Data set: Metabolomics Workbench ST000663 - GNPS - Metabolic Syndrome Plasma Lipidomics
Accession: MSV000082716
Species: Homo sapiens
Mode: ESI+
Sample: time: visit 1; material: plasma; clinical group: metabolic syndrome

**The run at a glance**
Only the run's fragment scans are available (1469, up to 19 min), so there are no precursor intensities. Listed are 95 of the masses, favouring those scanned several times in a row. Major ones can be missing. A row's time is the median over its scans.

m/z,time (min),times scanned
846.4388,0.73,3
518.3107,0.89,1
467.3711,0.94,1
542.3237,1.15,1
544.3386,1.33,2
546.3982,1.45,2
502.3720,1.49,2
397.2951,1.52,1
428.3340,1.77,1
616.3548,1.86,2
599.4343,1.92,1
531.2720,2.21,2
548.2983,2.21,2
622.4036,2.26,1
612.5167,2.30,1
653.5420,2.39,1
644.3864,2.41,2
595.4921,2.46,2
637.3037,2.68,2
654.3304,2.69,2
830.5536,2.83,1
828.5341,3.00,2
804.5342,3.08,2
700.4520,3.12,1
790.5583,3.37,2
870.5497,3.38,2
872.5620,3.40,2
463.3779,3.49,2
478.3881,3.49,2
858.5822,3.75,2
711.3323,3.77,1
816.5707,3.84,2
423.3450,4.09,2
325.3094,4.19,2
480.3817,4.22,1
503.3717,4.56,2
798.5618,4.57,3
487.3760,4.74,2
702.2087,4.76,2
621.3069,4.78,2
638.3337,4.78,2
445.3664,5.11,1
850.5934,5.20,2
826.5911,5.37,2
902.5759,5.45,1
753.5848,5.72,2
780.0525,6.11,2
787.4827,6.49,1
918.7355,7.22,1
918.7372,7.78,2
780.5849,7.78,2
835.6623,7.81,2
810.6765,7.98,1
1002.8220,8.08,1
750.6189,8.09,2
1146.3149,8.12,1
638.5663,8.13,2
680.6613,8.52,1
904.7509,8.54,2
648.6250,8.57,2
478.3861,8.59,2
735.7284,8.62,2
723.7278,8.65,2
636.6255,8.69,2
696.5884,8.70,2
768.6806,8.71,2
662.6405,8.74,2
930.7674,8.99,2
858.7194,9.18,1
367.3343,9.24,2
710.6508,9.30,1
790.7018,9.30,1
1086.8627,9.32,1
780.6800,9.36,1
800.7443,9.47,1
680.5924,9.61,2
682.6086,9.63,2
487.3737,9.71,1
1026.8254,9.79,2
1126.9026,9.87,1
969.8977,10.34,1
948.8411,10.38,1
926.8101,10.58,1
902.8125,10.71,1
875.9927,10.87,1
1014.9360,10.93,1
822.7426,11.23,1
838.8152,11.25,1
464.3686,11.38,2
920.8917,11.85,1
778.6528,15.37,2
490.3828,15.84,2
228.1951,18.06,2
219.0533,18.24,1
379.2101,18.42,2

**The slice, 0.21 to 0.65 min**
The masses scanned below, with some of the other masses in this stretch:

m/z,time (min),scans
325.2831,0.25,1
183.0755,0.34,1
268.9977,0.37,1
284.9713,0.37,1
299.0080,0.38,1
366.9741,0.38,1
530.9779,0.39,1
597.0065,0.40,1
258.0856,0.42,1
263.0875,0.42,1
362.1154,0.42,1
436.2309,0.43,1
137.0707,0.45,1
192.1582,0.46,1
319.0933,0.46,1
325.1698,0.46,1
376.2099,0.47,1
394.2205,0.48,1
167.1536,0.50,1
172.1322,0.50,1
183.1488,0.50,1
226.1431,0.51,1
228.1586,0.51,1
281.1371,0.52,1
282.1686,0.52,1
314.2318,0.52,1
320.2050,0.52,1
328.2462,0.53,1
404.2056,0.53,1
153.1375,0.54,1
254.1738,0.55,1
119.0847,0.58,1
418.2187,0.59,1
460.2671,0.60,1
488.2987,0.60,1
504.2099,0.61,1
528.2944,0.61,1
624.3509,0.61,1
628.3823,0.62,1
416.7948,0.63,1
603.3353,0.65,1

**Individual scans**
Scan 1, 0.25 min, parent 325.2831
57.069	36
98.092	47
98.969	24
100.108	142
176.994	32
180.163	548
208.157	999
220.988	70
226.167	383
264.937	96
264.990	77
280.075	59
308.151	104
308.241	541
Best ion formula, uncertain: C19H37N2O2+.
Peak formulas, by exact mass:
208.157 C12H20N2O+•

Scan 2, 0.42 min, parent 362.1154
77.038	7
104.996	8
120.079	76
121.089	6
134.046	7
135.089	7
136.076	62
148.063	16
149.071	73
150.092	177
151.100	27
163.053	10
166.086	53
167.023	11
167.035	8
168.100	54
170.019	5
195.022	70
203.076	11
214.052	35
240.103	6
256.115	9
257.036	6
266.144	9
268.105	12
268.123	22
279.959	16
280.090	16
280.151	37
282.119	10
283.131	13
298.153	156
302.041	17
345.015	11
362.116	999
[M+H]+ of C17H19N3O4S: Omeprazole sulfone, COc1ccc2nc(S(=O)(=O)Cc3ncc(C)c(OC)c3C)[nH]c2c1.
Peak formulas, by exact mass:
120.079 C8H10N+
136.076 C8H10NO+ (*c1ncc(C)c(OC)c1C)
149.071 C8H9N2O+ (*c1nc2ccc(OC)cc2[nH]1)
150.092 C9H12NO+ (*Cc1ncc(C)c(OC)c1C)
151.100 C9H13NO+•
166.086 C9H12NO2+ (C8H8N2O2S lost)
168.100 C9H14NO2+ (C8H6N2O2S lost)
214.052 C9H12NO3S+ (*S(=O)(=O)Cc1ncc(C)c(OC)c1C)
256.115 C16H18NS+ (CH2N2O4 lost)
280.090 C16H14N3S+
298.153 C17H20N3O2+ (O2S lost)
362.116 precursor
Structure candidates for C17H19N3O4S [M+H]+, most likely first:
Omeprazole sulfone, COc1ccc2nc(S(=O)(=O)Cc3ncc(C)c(OC)c3C)[nH]c2c1 92%
not listed 8%

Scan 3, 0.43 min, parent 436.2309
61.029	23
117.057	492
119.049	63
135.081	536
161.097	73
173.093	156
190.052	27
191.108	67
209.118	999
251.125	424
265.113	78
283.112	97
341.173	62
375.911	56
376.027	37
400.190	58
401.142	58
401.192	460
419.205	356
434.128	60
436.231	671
Ion formula C23H34NO7+; adduct and structure open.
Peak formulas, by exact mass:
119.049 C8H7O+
135.081 C9H11O+
209.118 C12H17O3+
341.173 C21H25O4+
401.192 C23H29O6+ (H2O + NH3 lost)
419.205 C23H31O7+ (NH3 lost)
436.231 precursor

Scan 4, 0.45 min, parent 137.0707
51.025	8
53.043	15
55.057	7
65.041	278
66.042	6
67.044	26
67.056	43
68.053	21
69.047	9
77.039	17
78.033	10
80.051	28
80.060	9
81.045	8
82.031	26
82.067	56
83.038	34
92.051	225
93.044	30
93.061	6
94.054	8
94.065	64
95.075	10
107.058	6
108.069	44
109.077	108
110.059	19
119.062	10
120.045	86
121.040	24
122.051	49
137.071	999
Best ion formula, uncertain: C7H9N2O+. The call may need more than this one scan.

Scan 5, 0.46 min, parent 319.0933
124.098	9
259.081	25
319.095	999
Best ion formula, uncertain: C15H20KO5+. Another ion of the same compound would help confirm this.

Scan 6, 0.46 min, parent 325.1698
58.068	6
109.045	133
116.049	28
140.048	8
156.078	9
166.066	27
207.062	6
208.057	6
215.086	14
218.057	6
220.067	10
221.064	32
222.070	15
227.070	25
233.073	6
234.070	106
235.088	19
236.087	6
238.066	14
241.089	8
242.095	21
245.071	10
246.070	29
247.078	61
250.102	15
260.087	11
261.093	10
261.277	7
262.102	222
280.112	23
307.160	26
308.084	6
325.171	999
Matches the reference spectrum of Citalopram. Formula C20H21FN2O, ion [M+H]+, structure CN(C)CCCC1(c2ccc(F)cc2)OCc2cc(C#N)ccc21. A positional isomer or stereoisomer could give the same spectrum.
Peak formulas, by exact mass:
109.045 C7H6F+ fluorobenzyl
140.048 C10H6N+ (C10H16FNO lost)
221.064 C15H8FN+•
236.087 C16H11FN+ (C4H11NO lost)
238.066 C15H9FNO+ (*C1(c2ccc(F)cc2)OCc2cc(C#N)ccc21)
247.078 C17H10FN+•
250.102 C17H13FN+ (C3H9NO lost)
262.102 C18H13FN+
280.112 C18H15FNO+ (C2H7N lost)
307.160 C20H20FN2+ (H2O lost)
325.171 precursor

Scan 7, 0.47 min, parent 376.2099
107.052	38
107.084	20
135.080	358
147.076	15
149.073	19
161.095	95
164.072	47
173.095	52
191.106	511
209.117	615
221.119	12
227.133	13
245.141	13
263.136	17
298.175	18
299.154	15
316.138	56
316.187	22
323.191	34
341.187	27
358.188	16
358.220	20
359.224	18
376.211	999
Tentative: Bisphenol A (2,3-dihydroxypropyl) glycidyl ether (C21H26O5, [M+NH4]+), CC(C)(c1ccc(OCC(O)CO)cc1)c1ccc(OCC2CO2)cc1, or a close isomer.
Peak formulas, by exact mass:
135.080 C9H11O+
161.095 C11H13O+
173.095 C12H13O+
191.106 C12H15O2+ (C9H15NO3 lost)
209.117 C12H17O3+ (C9H13NO2 lost)
376.211 precursor

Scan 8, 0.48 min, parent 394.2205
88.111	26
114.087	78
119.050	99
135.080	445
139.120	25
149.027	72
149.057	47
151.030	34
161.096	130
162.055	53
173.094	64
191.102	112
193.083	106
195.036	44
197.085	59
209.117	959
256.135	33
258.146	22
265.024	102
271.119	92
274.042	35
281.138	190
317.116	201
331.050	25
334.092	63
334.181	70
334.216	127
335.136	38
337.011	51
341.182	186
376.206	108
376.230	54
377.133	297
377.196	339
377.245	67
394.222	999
Likely Bisphenol A bis(2,3-dihydroxypropyl) ether, CC(C)(c1ccc(OCC(O)CO)cc1)c1ccc(OCC(O)CO)cc1 (C21H28O6, [M+NH4]+). Class: Benzene and substituted derivatives.
Peak formulas, by exact mass:
135.080 C9H11O+
161.096 C11H13O+
162.055 C9H8NO2+
209.117 C12H17O3+ (*C(C)(C)c1ccc(OCC(O)CO)cc1)
271.119 C13H19O6+ (C8H13N lost)
281.138 C15H21O5+ (C6H11NO lost)
341.182 C17H27NO6+•
377.196 C21H29O6+ (NH3 lost)
394.222 precursor
Structure candidates for C21H28O6 [M+NH4]+, most likely first:
Bisphenol A bis(2,3-dihydroxypropyl) ether, CC(C)(c1ccc(OCC(O)CO)cc1)c1ccc(OCC(O)CO)cc1 81%
not listed 19%

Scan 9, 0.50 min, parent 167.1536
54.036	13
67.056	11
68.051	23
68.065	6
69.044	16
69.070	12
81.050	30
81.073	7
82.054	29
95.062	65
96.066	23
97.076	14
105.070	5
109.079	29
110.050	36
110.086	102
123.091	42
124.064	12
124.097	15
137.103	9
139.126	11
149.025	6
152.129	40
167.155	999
Best ion formula, uncertain: C10H19N2+. The call may need more than this one scan.

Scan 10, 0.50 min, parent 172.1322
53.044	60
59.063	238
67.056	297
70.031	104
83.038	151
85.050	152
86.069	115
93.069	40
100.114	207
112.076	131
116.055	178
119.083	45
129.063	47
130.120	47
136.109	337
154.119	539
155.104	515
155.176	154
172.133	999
Best ion formula, uncertain: C9H18NO2+.

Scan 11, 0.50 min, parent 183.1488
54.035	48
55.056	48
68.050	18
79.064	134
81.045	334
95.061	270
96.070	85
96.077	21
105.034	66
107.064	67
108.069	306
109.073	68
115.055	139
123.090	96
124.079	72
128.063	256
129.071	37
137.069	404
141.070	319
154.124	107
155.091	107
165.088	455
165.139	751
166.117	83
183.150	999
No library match. No confident formula. Precursor loses H2O to 165.139. Fragments with one fitting formula: 165.139 C10H17N2+, 95.061 C5H7N2+, 81.045 C4H5N2+.

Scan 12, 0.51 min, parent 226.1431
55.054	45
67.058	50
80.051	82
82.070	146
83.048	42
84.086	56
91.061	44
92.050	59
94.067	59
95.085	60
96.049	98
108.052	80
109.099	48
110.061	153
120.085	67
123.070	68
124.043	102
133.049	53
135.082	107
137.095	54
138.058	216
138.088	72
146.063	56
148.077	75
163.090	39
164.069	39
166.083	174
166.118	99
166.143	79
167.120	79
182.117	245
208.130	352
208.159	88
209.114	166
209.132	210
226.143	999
C12H20NO3+; most likely C12H19NO3 as [M+H]+. No structure assigned.

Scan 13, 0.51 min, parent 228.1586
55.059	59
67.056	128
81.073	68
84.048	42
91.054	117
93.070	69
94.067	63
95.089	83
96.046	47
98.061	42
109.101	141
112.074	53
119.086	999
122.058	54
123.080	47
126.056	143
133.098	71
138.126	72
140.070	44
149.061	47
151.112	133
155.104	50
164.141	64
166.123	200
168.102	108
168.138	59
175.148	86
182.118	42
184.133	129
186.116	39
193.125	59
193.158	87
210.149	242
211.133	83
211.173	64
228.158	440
Ion formula C12H22NO3+; adduct and structure open.
Peak formulas, by exact mass:
91.054 C7H7+
93.070 C7H9+ (C5H13NO3 lost)
109.101 C8H13+ (C4H9NO3 lost)
119.086 C9H11+
123.080 C8H11O+ (C4H11NO2 lost)
140.070 C7H10NO2+ (C5H12O lost)
151.112 C10H15O+ (C2H7NO2 lost)
166.123 C10H16NO+ (C2H6O2 lost)
168.102 C9H14NO2+ (C3H8O lost)
168.138 C10H18NO+ (C2H4O2 lost)
182.118 C10H16NO2+ (C2H6O lost)
184.133 C10H18NO2+ (C2H4O lost)
210.149 C12H20NO2+ (H2O lost)
211.133 C12H19O3+ (NH3 lost)
228.158 precursor

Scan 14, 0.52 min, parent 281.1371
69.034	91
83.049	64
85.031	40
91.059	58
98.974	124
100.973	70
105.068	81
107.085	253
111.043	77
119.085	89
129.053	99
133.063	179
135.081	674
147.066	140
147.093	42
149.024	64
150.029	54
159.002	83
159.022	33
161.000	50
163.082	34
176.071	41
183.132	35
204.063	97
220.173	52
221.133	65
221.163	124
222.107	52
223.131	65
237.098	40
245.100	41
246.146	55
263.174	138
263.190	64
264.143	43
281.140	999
Ion formula C15H21O5+; adduct and structure open.
Peak formulas, by exact mass:
69.034 C4H5O+
83.049 C5H7O+ (C10H14O4 lost)
107.085 C8H11+ (C7H10O5 lost)
111.043 C6H7O2+ (C9H14O3 lost)
119.085 C9H11+ (C6H10O5 lost)
129.053 C6H9O3+ (C9H12O2 lost)
135.081 C9H11O+ (C6H10O4 lost)
147.066 C6H11O4+ (C9H10O lost)
223.131 C13H19O3+ (C2H2O2 lost)
281.140 precursor

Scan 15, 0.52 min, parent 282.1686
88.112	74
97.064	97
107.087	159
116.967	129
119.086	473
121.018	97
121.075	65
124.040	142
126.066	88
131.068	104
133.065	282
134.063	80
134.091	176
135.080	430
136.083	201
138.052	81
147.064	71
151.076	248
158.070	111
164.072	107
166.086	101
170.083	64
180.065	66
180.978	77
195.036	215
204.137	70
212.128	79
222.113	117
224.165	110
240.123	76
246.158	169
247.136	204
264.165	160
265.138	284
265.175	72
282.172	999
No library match. No confident formula. Precursor loses C3H6 to 240.123. Fragments with one fitting formula: 124.040 C6H6NO2+, 119.086 C9H11+, 88.112 C5H14N+.

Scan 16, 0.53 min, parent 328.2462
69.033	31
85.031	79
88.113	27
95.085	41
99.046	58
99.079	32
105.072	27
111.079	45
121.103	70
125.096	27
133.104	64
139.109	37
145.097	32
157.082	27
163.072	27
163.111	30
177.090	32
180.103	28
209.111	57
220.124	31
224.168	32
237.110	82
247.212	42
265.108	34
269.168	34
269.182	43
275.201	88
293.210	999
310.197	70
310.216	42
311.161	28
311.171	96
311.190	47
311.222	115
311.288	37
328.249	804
Ion formula C18H34NO4+; adduct and structure open.
Peak formulas, by exact mass:
95.085 C7H11+
111.079 C7H11O+
275.201 C18H27O2+ (2 H2O + NH3 lost)
293.210 C18H29O3+ (H2O + NH3 lost)
311.222 C18H31O4+ (NH3 lost)
328.249 precursor

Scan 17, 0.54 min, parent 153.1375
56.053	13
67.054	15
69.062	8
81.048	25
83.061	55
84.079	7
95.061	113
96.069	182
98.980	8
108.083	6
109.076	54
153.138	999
Ion formula C9H17N2+; adduct and structure open. Class: Azoles.
Peak formulas, by exact mass:
67.054 C5H7+ (C4H10N2 lost)
83.061 C4H7N2+ (C5H10 lost)
95.061 C5H7N2+ (C4H10 lost)
109.076 C6H9N2+ (C3H8 lost)
153.138 precursor

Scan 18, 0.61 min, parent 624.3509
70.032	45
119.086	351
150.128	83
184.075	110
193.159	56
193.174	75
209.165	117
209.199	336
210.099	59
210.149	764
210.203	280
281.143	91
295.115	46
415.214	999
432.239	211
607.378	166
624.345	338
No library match. No confident formula. Fragments with one fitting formula: 150.128 C10H16N+, 119.086 C9H11+.

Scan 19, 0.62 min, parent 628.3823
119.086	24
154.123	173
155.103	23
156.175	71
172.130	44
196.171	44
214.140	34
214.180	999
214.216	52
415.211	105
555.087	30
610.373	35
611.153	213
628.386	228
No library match. No confident formula. Fragments with one fitting formula: 156.175 C10H22N+, 154.123 C9H16NO+.

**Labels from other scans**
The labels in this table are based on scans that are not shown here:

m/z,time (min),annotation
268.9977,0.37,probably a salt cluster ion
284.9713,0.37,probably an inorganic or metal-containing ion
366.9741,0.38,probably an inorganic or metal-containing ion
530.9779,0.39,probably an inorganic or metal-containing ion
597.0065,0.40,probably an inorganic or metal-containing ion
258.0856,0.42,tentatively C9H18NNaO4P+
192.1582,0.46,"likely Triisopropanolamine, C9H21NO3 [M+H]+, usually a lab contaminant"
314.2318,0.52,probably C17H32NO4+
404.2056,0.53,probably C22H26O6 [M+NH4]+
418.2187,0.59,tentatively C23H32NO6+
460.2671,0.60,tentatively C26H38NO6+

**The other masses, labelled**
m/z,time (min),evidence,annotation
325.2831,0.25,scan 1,tentatively C19H37N2O2+
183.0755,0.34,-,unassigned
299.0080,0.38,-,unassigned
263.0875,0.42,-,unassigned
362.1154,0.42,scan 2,"Omeprazole sulfone, C17H19N3O4S [M+H]+"
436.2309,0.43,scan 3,C23H34NO7+
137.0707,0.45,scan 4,tentatively C7H9N2O+
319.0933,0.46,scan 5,tentatively C15H20KO5+
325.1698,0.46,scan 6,"putatively Citalopram, C20H21FN2O [M+H]+"
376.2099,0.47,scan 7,"tentatively Bisphenol A (2,3-dihydroxypropyl) glycidyl ether or an isomer, C21H26O5 [M+NH4]+, usually a lab contaminant"
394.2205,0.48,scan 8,"likely Bisphenol A bis(2,3-dihydroxypropyl) ether, C21H28O6 [M+NH4]+, usually a lab contaminant"
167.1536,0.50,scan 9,tentatively C10H19N2+
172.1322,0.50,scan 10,tentatively C9H18NO2+
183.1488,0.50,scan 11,unassigned
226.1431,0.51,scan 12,probably C12H19NO3 [M+H]+
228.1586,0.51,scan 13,C12H22NO3+
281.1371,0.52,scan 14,C15H21O5+
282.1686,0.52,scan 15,unassigned
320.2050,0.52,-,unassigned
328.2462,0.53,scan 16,C18H34NO4+
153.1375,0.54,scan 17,C9H17N2+
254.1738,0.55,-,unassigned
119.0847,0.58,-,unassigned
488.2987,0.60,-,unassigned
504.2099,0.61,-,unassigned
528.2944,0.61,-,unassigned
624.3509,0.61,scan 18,unassigned
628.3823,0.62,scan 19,unassigned
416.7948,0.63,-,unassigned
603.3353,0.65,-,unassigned